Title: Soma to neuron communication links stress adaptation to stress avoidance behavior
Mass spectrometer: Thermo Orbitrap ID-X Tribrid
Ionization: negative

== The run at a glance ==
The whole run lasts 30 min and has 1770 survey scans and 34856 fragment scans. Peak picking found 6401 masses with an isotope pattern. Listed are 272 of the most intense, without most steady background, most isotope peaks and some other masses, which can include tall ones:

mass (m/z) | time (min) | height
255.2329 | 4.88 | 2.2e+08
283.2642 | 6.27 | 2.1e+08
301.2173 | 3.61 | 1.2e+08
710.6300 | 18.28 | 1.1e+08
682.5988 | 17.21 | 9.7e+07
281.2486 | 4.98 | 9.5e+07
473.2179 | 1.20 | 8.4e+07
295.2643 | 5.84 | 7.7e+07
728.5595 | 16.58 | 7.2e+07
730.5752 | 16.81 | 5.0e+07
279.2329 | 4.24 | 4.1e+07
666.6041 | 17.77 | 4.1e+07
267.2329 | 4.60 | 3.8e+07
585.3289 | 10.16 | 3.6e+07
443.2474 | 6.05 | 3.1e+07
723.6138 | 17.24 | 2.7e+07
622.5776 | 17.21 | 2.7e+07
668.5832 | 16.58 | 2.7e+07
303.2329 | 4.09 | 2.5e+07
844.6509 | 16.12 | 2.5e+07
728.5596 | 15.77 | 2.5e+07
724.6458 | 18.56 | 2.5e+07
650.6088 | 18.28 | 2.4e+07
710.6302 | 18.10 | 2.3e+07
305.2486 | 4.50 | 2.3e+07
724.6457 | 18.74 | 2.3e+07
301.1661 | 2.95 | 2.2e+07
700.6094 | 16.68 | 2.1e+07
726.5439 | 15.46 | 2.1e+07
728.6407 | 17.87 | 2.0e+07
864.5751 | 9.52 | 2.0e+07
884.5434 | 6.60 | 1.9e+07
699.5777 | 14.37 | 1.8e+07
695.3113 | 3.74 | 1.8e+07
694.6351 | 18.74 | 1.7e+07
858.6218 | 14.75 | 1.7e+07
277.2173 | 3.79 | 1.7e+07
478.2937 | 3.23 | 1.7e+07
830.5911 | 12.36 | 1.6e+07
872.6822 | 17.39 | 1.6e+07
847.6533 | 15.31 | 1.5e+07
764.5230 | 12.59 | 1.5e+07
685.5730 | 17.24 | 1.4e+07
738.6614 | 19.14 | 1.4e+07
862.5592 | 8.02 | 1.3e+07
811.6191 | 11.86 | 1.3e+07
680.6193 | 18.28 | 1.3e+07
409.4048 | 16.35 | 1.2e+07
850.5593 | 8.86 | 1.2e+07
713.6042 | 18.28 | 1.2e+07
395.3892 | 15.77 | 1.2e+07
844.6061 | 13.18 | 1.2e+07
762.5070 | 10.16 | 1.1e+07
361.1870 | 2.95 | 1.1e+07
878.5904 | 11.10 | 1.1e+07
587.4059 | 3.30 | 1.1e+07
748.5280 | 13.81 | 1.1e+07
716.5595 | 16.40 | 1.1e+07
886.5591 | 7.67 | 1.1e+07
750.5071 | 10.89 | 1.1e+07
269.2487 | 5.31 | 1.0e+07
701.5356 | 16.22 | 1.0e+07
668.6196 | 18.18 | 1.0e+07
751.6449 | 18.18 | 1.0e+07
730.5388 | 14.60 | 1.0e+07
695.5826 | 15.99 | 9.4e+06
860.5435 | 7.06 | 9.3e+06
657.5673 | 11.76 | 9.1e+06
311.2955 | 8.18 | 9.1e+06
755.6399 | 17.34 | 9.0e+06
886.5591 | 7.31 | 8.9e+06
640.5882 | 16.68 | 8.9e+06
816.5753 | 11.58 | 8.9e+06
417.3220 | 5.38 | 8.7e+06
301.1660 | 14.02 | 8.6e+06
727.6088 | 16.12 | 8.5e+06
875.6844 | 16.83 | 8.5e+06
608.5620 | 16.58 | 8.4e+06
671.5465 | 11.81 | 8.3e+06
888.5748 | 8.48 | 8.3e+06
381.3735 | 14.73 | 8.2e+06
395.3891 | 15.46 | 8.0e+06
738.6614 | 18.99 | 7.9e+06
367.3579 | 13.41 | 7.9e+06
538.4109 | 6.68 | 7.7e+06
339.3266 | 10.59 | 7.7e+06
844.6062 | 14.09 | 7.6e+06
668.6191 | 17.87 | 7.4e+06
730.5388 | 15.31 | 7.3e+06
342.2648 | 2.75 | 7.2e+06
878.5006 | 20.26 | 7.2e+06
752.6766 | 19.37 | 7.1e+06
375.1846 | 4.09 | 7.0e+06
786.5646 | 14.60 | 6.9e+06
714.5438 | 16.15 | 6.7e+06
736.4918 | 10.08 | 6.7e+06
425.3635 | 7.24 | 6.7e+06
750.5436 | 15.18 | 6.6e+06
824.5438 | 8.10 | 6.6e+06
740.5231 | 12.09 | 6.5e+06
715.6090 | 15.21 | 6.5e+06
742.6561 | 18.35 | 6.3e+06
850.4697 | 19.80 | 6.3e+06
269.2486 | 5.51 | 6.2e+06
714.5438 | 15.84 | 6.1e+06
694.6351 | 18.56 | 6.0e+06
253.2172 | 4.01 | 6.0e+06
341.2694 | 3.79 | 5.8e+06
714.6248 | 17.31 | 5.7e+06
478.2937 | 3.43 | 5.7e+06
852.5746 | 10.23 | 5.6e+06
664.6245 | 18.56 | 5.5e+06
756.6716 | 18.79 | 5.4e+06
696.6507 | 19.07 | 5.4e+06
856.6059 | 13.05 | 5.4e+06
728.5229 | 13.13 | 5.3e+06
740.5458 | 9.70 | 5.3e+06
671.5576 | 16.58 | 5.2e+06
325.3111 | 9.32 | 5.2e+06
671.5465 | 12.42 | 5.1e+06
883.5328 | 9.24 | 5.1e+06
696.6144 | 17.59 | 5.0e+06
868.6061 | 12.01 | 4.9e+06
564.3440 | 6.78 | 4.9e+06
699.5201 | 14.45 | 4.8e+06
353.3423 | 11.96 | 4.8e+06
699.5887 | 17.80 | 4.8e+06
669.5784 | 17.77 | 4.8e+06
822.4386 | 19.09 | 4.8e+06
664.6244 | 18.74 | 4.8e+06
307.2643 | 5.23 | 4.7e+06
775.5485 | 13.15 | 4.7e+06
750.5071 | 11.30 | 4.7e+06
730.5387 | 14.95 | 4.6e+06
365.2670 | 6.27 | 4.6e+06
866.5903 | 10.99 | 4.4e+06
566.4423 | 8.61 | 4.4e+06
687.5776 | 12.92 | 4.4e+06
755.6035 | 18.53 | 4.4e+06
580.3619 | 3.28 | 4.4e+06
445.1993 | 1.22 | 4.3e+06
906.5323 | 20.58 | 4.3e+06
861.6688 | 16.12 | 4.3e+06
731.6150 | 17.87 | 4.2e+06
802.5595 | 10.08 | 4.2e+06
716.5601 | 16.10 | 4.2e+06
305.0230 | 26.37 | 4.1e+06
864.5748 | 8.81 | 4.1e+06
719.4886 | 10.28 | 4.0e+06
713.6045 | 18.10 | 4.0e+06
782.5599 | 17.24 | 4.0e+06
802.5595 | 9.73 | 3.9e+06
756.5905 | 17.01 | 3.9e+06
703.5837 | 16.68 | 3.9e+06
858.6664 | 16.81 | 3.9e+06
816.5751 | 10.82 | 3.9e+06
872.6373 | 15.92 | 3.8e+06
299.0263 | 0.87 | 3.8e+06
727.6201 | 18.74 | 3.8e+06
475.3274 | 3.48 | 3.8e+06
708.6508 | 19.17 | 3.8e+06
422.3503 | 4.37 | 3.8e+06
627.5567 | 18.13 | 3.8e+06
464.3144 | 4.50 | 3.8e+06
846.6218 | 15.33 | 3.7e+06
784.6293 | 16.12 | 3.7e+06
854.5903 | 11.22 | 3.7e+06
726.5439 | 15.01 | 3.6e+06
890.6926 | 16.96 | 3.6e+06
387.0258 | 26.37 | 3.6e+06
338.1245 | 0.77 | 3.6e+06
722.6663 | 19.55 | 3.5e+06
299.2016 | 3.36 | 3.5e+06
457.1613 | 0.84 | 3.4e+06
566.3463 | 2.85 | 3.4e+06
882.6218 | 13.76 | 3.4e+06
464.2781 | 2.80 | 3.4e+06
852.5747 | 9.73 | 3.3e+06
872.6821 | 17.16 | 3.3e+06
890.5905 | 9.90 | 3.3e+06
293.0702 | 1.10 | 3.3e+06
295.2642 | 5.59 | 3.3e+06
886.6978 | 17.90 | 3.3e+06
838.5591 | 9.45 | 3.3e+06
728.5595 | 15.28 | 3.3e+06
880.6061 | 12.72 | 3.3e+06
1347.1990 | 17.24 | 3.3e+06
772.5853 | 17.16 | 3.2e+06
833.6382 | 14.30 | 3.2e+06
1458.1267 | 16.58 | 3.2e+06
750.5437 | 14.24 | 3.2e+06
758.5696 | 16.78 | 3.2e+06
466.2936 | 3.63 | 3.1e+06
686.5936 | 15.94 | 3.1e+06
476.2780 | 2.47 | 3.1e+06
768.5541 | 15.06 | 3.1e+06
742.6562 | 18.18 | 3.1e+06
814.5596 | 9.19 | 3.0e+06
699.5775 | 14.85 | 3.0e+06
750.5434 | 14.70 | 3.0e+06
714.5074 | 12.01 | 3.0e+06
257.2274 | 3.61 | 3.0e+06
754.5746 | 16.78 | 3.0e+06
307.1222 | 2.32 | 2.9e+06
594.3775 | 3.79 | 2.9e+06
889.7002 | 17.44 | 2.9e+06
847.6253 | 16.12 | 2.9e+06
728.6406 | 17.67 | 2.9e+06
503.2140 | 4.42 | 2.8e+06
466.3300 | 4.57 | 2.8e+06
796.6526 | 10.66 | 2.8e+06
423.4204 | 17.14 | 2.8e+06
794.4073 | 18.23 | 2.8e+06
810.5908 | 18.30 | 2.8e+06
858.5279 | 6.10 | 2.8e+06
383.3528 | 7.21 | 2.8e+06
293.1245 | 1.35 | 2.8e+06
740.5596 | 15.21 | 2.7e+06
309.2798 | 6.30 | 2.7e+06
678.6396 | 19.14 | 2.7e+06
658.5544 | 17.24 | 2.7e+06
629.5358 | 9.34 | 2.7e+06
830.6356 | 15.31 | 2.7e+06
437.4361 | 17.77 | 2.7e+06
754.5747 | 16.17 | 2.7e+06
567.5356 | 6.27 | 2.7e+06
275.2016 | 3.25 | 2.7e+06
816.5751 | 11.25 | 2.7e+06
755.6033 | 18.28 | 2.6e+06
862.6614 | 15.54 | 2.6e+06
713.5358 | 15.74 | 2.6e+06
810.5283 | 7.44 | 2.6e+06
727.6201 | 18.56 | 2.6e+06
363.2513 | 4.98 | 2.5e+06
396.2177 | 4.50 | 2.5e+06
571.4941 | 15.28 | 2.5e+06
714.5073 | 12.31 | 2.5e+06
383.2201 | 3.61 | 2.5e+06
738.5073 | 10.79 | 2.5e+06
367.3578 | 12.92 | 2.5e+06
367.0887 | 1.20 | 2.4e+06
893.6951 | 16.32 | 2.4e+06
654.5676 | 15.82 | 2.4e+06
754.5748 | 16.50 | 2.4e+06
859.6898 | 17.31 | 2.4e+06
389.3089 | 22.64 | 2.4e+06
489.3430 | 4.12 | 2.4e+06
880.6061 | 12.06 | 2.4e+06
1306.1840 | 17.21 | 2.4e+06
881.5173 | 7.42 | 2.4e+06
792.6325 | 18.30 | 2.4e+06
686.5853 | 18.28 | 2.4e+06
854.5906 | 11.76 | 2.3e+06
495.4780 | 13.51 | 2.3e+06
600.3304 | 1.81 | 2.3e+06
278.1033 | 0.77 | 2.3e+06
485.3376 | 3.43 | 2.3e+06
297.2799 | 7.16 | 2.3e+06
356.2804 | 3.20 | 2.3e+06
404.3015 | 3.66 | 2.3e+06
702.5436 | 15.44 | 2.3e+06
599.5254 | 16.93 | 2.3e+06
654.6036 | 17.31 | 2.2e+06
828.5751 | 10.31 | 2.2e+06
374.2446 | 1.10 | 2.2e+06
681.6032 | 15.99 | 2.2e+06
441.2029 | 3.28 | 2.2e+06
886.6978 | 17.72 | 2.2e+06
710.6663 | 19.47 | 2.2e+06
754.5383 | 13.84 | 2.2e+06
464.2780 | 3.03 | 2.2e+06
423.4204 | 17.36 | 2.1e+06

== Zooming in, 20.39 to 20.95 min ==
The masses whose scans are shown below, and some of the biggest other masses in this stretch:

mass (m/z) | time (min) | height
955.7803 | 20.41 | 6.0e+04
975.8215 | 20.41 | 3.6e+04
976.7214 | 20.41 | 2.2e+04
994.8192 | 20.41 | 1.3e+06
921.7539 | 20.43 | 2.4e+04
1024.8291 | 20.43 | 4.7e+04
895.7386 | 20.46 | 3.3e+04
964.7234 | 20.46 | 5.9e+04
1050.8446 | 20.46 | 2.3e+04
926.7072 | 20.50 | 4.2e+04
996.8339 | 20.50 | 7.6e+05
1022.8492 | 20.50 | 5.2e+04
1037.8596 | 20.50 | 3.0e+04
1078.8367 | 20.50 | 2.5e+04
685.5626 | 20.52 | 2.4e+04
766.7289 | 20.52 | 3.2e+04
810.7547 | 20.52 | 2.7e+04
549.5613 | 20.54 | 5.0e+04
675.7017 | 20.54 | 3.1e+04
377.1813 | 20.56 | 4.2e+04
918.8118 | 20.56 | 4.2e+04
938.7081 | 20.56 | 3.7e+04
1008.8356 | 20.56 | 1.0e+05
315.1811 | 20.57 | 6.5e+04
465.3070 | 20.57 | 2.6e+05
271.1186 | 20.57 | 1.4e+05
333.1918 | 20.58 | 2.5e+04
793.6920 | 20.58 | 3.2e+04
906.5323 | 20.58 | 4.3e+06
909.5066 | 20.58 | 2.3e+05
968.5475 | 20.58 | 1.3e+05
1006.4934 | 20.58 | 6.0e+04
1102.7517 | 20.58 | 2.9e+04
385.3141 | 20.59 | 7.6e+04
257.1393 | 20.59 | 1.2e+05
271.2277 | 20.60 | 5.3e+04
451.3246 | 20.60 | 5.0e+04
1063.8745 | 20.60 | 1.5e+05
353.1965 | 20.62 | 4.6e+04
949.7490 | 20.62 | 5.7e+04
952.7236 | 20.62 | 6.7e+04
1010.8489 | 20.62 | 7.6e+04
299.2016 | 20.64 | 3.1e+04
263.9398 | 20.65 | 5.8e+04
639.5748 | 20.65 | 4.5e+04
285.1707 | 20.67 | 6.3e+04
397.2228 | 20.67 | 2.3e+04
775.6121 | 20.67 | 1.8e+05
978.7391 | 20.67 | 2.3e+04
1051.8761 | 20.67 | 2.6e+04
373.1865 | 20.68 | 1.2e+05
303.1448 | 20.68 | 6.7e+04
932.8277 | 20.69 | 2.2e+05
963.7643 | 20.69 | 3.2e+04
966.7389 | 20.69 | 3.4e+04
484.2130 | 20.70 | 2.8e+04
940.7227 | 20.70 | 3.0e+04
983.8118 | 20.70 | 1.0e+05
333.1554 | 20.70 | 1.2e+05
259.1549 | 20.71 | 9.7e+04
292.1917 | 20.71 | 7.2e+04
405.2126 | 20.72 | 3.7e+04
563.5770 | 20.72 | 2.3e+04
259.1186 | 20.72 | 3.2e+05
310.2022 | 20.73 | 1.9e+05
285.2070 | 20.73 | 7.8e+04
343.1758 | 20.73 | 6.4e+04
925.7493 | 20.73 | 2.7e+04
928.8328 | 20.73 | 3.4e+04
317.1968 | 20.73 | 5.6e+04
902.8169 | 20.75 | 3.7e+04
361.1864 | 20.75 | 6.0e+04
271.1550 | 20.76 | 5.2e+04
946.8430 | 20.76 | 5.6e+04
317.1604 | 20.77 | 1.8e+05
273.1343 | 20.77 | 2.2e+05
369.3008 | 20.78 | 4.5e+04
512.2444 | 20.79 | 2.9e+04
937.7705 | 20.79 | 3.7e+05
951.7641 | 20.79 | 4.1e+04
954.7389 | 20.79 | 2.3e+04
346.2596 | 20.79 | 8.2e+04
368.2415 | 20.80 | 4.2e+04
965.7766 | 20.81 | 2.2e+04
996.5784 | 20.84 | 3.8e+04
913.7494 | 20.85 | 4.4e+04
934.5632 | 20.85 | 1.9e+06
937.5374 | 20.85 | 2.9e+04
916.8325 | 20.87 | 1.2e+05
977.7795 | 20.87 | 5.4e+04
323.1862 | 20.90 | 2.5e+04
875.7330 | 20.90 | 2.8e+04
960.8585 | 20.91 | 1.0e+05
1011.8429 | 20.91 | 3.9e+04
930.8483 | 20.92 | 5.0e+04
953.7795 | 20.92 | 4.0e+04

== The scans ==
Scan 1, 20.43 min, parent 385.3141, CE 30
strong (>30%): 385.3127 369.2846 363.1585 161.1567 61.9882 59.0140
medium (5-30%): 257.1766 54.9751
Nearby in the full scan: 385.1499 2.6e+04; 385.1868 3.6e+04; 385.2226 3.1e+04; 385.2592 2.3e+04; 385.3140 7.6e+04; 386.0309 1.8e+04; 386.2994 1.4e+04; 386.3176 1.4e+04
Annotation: Tentative composition C23H45O2S-. This scan alone may not settle the call. The spectrum may be mixed.

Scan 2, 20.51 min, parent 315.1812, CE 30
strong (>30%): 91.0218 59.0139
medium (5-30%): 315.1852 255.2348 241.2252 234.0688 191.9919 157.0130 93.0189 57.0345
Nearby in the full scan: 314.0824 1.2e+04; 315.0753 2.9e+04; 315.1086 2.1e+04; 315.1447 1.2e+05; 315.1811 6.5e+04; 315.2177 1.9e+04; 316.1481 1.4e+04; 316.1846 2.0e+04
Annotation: Tentative composition C16H27O6-. This scan alone may not settle the call. The spectrum may be mixed.

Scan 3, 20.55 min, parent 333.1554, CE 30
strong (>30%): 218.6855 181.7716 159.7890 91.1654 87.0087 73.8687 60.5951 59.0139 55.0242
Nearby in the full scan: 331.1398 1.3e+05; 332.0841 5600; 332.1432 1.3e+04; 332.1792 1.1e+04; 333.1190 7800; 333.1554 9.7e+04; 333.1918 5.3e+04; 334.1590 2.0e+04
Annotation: Tentative composition C15H25O8-. This scan alone may not settle the call. Some main peaks are unassigned, so the spectrum may be mixed.

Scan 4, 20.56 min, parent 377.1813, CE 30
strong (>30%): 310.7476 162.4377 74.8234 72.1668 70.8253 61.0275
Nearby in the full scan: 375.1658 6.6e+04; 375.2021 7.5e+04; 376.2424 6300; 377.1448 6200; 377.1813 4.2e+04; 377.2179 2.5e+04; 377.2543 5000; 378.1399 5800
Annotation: Tentative composition C17H29O9-. Another ion of the same compound would help confirm this. Some main peaks are unassigned, so the spectrum may be mixed.

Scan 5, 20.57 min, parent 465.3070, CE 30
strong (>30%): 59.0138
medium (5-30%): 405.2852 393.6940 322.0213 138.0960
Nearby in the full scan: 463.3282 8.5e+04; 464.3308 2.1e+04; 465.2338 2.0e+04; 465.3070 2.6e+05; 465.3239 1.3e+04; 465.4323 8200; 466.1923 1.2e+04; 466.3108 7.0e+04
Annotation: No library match. Candidate ion formulas, none certain: C23H45O9-, score 0.67. If C23H45O9-: assigned product ions: 405.2852 C21H41O7-, 59.0138 C2H3O2-. Mass differences fit C2H4O2 to 405.2852.

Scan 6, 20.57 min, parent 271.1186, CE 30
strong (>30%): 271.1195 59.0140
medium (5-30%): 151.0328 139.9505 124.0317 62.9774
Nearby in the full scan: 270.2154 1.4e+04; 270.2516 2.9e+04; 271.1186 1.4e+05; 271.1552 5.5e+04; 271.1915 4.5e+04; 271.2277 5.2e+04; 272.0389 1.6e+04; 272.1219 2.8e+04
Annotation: Tentative composition C13H19O6-. This scan alone may not settle the call. The spectrum may be mixed.

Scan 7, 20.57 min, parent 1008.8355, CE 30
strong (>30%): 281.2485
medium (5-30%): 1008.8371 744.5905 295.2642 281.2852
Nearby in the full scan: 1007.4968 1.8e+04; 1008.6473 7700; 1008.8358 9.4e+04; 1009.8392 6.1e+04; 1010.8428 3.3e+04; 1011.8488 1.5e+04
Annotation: Tentative composition C60H115NO8P-.
Peak assignments: 1008.8371: precursor | 744.5905: C42H83NO7P- | 295.2642: C19H35O2- | 281.2852: C19H37O- | 281.2485: C18H33O2-

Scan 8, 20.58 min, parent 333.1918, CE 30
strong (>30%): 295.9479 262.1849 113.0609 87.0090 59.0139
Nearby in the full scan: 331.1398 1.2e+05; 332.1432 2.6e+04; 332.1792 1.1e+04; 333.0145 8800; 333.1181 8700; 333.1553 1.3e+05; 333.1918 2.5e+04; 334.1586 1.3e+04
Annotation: Tentative composition C16H29O7-. (p = 0.82) The spectrum may be mixed.
Peak assignments: 113.0609: C6H9O2- | 87.0090: C3H3O3- | 59.0139: C2H3O2-

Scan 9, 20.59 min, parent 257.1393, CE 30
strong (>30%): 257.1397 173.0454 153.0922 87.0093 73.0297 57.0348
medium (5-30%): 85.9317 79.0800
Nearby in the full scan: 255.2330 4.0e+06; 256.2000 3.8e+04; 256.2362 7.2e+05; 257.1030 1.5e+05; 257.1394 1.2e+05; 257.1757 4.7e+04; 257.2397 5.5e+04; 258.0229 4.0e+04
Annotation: Tentative composition C13H21O5-. (p = 0.84) The spectrum may be mixed.
Peak assignments: 257.1397: precursor | 173.0454: C7H9O5- loss of C6H12 | 153.0922: C9H13O2- loss of C4H8O3 | 87.0093: C3H3O3- loss of C10H18O2 | 73.0297: C3H5O2- loss of C10H16O3 | 57.0348: C3H5O-

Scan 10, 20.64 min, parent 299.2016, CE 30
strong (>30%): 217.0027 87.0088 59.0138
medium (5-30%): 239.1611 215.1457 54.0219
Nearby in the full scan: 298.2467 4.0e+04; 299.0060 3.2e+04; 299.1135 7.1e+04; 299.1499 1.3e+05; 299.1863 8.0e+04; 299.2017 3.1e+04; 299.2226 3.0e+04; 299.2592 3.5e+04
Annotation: Composition C20H27O2-; not identified further. This scan alone may not settle the call. The spectrum may be mixed.

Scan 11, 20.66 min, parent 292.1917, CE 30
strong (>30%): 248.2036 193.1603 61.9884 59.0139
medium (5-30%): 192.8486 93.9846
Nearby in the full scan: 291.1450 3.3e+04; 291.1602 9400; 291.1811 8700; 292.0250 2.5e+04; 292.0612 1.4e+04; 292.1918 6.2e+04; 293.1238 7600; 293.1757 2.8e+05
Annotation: Composition C17H26NO3-; not identified further. This scan alone may not settle the call. (p = 0.94).
Peak assignments: 193.1603: C13H21O- loss of C4H5NO2 | 59.0139: C2H3O2-

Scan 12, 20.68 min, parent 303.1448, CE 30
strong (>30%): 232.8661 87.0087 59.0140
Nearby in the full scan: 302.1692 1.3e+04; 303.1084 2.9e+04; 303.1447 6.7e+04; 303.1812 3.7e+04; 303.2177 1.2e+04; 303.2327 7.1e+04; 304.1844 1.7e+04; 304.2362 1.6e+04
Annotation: Tentative composition C14H23O7-. (p = 0.85) The spectrum may be mixed.
Peak assignments: 87.0087: C3H3O3- | 59.0140: C2H3O2-

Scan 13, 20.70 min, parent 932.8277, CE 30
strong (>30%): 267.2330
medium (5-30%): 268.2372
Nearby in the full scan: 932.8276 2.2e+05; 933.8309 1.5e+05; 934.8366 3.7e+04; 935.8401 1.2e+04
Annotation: Tentative composition C58H110NO7-. This scan alone may not settle the call. (p = 0.71).
Peak assignments: 267.2330: C17H31O2-

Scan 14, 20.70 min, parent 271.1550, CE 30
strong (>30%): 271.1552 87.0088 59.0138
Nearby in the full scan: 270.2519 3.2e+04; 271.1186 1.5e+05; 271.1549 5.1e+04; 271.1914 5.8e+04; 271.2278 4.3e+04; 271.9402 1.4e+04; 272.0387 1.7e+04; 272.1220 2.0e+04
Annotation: Tentative composition C14H23O5-. (p = 0.62) The spectrum may be mixed.
Peak assignments: 271.1552: precursor | 87.0088: C3H3O3- loss of C11H20O2 | 59.0138: C2H3O2-

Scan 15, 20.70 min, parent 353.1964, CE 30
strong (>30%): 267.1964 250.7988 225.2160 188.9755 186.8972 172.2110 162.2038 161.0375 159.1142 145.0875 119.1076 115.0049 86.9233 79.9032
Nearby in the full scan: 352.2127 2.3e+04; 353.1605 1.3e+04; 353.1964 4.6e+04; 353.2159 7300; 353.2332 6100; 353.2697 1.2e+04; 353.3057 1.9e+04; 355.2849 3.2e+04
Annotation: Composition C19H29O6-; not identified further. This scan alone may not settle the call. Some main peaks are unassigned, so the spectrum may be mixed. The spectrum may be mixed.

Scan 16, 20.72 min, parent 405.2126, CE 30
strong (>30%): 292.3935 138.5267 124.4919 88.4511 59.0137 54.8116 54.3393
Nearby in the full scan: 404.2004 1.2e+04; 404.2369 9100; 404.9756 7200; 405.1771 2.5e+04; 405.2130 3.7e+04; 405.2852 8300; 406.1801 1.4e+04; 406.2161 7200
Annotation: Composition C19H33O9-; not identified further. Another ion of the same compound would help confirm this. Some main peaks are unassigned, so the spectrum may be mixed. The spectrum may be mixed.

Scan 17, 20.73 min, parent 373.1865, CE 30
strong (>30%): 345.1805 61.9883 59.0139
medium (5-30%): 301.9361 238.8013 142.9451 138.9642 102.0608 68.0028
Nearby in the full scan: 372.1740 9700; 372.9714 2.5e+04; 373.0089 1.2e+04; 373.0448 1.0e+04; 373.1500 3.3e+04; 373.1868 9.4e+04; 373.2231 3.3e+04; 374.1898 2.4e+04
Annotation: Tentative composition C18H29O8-. This scan alone may not settle the call. Some main peaks are unassigned, so the spectrum may be mixed. The spectrum may be mixed.

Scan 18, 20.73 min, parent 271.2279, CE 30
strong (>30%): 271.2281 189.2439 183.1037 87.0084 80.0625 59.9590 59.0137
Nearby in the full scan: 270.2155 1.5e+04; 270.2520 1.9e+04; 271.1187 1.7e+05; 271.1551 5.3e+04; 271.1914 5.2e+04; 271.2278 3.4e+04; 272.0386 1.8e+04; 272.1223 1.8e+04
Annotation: Tentative composition C16H31O3-. (p = 0.55) The spectrum may be mixed.
Peak assignments: 271.2281: precursor | 87.0084: C3H3O3- loss of C13H28 | 59.0137: C2H3O2-

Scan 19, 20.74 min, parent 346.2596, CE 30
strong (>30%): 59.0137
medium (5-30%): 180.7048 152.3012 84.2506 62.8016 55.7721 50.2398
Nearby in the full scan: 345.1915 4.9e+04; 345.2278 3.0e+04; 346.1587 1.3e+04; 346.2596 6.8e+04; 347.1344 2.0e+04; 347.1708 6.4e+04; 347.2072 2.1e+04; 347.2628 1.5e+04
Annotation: Composition C18H36NO5-; not identified further. This scan alone may not settle the call. (p = 0.96).
Peak assignments: 59.0137: C2H3O2-

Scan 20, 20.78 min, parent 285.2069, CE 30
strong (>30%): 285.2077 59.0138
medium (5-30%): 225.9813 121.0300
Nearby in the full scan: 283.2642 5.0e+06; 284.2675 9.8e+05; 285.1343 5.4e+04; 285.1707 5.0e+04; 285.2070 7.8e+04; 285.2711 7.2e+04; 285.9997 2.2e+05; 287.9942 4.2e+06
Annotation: Composition C16H29O4-; not identified further. (p = 0.99).
Peak assignments: 285.2077: precursor | 121.0300: C7H5O2- | 59.0138: C2H3O2-

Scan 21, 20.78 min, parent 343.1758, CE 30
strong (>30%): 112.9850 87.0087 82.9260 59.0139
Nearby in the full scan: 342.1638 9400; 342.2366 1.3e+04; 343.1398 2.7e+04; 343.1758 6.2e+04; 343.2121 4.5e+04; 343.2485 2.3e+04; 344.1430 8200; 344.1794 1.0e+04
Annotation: Composition C17H27O7-; not identified further. (p = 0.92).
Peak assignments: 87.0087: C3H3O3- | 59.0139: C2H3O2-

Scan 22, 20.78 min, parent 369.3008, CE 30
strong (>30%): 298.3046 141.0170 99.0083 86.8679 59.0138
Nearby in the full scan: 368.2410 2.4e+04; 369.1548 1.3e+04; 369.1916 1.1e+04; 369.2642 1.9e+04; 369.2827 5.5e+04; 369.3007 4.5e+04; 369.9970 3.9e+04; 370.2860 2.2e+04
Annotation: Composition C22H41O4-; not identified further. (p = 0.98).
Peak assignments: 99.0083: C4H3O3- | 59.0138: C2H3O2-

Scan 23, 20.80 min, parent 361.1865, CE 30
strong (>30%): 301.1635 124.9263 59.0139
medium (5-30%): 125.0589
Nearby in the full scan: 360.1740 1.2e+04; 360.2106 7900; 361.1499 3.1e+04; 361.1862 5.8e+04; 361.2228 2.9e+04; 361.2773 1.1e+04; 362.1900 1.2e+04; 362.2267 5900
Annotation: Composition C17H29O8-; not identified further. (p = 0.97).
Peak assignments: 59.0139: C2H3O2-

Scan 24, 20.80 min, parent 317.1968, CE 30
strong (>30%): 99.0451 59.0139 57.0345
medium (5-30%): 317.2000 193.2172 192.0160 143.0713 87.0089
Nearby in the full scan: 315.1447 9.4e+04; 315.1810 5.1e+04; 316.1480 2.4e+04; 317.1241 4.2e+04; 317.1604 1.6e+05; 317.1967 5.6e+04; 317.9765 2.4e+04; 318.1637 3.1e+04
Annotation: Composition C16H29O6-; not identified further. (p = 0.98).
Peak assignments: 317.2000: precursor | 143.0713: C7H11O3- loss of C9H18O3 | 99.0451: C5H7O2- | 87.0089: C3H3O3- | 59.0139: C2H3O2- | 57.0345: C3H5O-

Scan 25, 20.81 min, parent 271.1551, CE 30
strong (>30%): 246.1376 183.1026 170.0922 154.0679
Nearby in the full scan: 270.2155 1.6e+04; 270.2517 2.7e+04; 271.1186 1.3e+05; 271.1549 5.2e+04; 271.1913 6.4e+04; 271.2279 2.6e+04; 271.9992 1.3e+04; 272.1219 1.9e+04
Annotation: Tentative composition C14H23O5-. This scan alone may not settle the call. The spectrum may be mixed.

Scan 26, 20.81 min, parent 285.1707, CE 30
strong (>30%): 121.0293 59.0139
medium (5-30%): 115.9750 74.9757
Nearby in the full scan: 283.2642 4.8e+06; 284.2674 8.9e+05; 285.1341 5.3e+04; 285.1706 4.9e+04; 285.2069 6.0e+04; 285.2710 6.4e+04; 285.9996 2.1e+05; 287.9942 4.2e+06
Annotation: Tentative composition C15H25O5-. (p = 0.89) The spectrum may be mixed.
Peak assignments: 121.0293: C7H5O2- | 115.9750: C3O5-• | 59.0139: C2H3O2-

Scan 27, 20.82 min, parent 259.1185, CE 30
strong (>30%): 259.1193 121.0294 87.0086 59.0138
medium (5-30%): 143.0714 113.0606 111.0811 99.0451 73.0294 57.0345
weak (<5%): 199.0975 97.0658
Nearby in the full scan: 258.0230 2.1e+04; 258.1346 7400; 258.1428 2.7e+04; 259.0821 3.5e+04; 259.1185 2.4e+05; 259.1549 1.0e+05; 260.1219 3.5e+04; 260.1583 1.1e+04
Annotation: Composition C12H19O6-; not identified further. (p = 0.97).
Peak assignments: 259.1193: precursor | 199.0975: C10H15O4- loss of C2H4O2 | 143.0714: C7H11O3- loss of C5H8O3 | 121.0294: C7H5O2- | 113.0606: C6H9O2- loss of C6H10O4 | 111.0811: C7H11O- loss of C5H8O5 | 99.0451: C5H7O2- loss of C7H12O4 | 97.0658: C6H9O- loss of C6H10O5 | 87.0086: C3H3O3- loss of C9H16O3 | 73.0294: C3H5O2- loss of C9H14O4 | 59.0138: C2H3O2- | 57.0345: C3H5O-

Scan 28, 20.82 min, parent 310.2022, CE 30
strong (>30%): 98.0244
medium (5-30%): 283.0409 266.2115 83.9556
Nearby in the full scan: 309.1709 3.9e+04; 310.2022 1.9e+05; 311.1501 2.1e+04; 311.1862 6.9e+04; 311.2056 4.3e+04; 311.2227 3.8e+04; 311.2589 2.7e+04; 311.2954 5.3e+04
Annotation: Tentative composition C17H28NO4-. (p = 0.85).
Peak assignments: 98.0244: C4H4NO2-

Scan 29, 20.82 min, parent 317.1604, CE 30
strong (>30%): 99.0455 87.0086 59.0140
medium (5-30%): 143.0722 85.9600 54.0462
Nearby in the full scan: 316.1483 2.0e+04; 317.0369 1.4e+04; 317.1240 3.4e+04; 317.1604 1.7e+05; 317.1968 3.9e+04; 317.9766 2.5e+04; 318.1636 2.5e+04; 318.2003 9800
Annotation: Composition C15H25O7-; not identified further. (p = 0.98).
Peak assignments: 143.0722: C7H11O3- loss of C8H14O4 | 99.0455: C5H7O2- | 87.0086: C3H3O3- | 59.0140: C2H3O2-

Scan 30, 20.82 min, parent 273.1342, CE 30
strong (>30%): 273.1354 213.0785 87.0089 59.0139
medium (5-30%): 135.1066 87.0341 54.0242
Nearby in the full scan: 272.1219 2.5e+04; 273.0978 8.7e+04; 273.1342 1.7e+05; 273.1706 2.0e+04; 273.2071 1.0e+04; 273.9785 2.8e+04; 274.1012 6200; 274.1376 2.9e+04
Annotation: Composition C13H21O6-; not identified further. This scan alone may not settle the call. (p = 0.97).
Peak assignments: 273.1354: precursor | 87.0089: C3H3O3- loss of C10H18O3 | 59.0139: C2H3O2-

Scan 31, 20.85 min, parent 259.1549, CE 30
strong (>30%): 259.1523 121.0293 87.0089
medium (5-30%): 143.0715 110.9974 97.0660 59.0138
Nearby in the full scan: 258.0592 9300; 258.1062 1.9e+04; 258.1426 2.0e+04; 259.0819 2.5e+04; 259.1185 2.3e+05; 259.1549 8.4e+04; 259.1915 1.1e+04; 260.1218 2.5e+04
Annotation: Composition C13H23O5-; not identified further. (p = 1.00).
Peak assignments: 259.1523: precursor | 143.0715: C7H11O3- loss of C6H12O2 | 121.0293: C7H5O2- | 97.0660: C6H9O- loss of C7H14O4 | 87.0089: C3H3O3- loss of C10H20O2 | 59.0138: C2H3O2-

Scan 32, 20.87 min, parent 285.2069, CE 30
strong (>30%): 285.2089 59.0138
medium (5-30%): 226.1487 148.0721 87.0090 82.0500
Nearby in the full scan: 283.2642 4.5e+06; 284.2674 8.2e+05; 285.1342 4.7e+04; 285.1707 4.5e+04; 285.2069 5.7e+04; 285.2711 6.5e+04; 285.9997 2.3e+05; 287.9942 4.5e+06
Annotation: Composition C16H29O4-; not identified further. (p = 0.99).
Peak assignments: 285.2089: precursor | 87.0090: C3H3O3- loss of C13H26O | 59.0138: C2H3O2-

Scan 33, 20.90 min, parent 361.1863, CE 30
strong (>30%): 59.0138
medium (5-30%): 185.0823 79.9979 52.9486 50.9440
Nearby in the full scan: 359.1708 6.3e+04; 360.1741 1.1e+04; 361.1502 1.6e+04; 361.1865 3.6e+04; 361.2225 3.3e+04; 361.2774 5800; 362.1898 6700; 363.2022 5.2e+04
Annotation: Composition C17H29O8-; not identified further. (p = 0.94).
Peak assignments: 185.0823: C9H13O4- loss of C8H16O4 | 59.0138: C2H3O2-

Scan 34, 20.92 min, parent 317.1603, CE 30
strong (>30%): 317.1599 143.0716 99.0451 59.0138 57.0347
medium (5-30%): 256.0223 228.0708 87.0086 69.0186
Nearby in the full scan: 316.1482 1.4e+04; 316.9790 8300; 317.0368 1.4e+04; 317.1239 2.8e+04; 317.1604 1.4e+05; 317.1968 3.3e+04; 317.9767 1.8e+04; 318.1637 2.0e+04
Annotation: Composition C15H25O7-; not identified further. (p = 0.92).
Peak assignments: 317.1599: precursor | 143.0716: C7H11O3- loss of C8H14O4 | 99.0451: C5H7O2- | 87.0086: C3H3O3- | 59.0138: C2H3O2- | 57.0347: C3H5O-

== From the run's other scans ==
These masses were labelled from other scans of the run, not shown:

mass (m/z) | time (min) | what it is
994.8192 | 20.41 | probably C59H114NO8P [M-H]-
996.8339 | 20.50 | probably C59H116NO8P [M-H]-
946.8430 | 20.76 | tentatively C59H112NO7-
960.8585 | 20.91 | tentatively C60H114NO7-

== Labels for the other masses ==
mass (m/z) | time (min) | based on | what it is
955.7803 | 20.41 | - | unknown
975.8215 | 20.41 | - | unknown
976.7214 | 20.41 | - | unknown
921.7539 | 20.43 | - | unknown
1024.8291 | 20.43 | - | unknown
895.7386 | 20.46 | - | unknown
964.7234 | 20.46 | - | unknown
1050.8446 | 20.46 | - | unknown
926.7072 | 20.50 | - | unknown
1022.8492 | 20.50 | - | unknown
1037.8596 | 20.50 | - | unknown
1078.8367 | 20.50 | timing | probably [M-H+CH3COONa]- of the molecule that gives 996.8339 (C59H116NO8P)
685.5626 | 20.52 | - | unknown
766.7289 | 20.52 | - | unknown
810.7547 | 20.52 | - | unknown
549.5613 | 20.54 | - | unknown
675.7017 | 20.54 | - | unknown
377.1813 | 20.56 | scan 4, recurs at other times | tentatively C17H29O9- (the spectrum may be mixed) (perhaps background, or a peak's tail)
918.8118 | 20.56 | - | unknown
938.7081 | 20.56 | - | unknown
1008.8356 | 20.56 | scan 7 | tentatively C60H115NO8P-
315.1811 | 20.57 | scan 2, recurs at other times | tentatively C16H27O6- (the spectrum may be mixed) (perhaps background, or a peak's tail)
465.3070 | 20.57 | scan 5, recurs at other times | unknown (perhaps background, or a peak's tail)
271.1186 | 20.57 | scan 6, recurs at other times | tentatively C13H19O6- (the spectrum may be mixed) (perhaps background, or a peak's tail)
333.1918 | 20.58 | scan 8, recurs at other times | tentatively C16H29O7- (the spectrum may be mixed) (perhaps background, or a peak's tail)
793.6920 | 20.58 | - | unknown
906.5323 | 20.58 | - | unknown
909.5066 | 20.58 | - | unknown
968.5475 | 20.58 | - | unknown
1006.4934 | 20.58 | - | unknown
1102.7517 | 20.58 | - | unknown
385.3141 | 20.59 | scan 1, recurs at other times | tentatively C23H45O2S- (the spectrum may be mixed) (perhaps background, or a peak's tail)
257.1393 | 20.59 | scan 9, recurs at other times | tentatively C13H21O5- (the spectrum may be mixed) (perhaps background, or a peak's tail)
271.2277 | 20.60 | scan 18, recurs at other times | tentatively C16H31O3- (the spectrum may be mixed) (perhaps background, or a peak's tail)
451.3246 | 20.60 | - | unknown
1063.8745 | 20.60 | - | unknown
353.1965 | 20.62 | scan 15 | probably C19H29O6- (the spectrum may be mixed)
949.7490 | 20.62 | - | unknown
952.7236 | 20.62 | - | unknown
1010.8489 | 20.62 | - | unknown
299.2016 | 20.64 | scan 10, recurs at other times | probably C20H27O2- (the spectrum may be mixed) (perhaps background, or a peak's tail)
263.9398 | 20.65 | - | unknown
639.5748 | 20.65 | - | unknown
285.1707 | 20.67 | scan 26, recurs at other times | tentatively C15H25O5- (the spectrum may be mixed) (perhaps background, or a peak's tail)
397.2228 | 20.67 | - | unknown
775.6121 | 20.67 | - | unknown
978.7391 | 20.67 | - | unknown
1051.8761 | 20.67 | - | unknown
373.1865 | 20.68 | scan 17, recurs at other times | tentatively C18H29O8- (the spectrum may be mixed) (perhaps background, or a peak's tail)
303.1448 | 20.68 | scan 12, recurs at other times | tentatively C14H23O7- (the spectrum may be mixed) (perhaps background, or a peak's tail)
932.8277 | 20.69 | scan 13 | tentatively C58H110NO7-
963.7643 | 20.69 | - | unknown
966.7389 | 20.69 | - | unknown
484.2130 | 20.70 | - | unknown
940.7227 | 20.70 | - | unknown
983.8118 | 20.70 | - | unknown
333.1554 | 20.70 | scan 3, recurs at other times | tentatively C15H25O8- (the spectrum may be mixed) (perhaps background, or a peak's tail)
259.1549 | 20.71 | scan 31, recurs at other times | C13H23O5- (perhaps background, or a peak's tail)
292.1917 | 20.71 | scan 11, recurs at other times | probably C17H26NO3- (perhaps background, or a peak's tail)
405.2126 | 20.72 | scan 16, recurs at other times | probably C19H33O9- (the spectrum may be mixed) (perhaps background, or a peak's tail)
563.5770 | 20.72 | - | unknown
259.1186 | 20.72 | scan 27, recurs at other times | C12H19O6- (perhaps background, or a peak's tail)
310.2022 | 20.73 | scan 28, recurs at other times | tentatively C17H28NO4- (perhaps background, or a peak's tail)
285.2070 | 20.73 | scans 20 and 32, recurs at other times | C16H29O4- (perhaps background, or a peak's tail)
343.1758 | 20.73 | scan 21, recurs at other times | C17H27O7- (perhaps background, or a peak's tail)
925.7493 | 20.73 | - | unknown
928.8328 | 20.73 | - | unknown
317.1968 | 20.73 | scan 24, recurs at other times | C16H29O6- (perhaps background, or a peak's tail)
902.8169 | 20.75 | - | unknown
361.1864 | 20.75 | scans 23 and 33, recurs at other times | C17H29O8- (perhaps background, or a peak's tail)
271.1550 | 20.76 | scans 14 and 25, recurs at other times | tentatively C14H23O5- (the spectrum may be mixed) (perhaps background, or a peak's tail)
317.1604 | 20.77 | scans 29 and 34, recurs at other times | C15H25O7- (perhaps background, or a peak's tail)
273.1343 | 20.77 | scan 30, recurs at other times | probably C13H21O6- (perhaps background, or a peak's tail)
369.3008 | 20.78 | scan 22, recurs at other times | C22H41O4- (perhaps background, or a peak's tail)
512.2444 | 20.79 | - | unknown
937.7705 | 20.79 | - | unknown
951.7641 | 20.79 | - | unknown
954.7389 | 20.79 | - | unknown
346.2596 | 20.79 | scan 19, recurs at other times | probably C18H36NO5- (perhaps background, or a peak's tail)
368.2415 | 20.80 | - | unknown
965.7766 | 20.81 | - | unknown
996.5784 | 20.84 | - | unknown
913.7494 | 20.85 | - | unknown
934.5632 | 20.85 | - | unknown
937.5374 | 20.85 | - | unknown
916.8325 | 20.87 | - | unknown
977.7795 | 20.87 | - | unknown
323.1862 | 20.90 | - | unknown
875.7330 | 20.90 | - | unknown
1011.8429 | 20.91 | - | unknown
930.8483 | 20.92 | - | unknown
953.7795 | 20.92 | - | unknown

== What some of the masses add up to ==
- At 20.50 min, 2 masses probably come from one molecule, C59H116NO8P: 996.8339 [M-H]- and 1078.8367 [M-H+CH3COONa]-.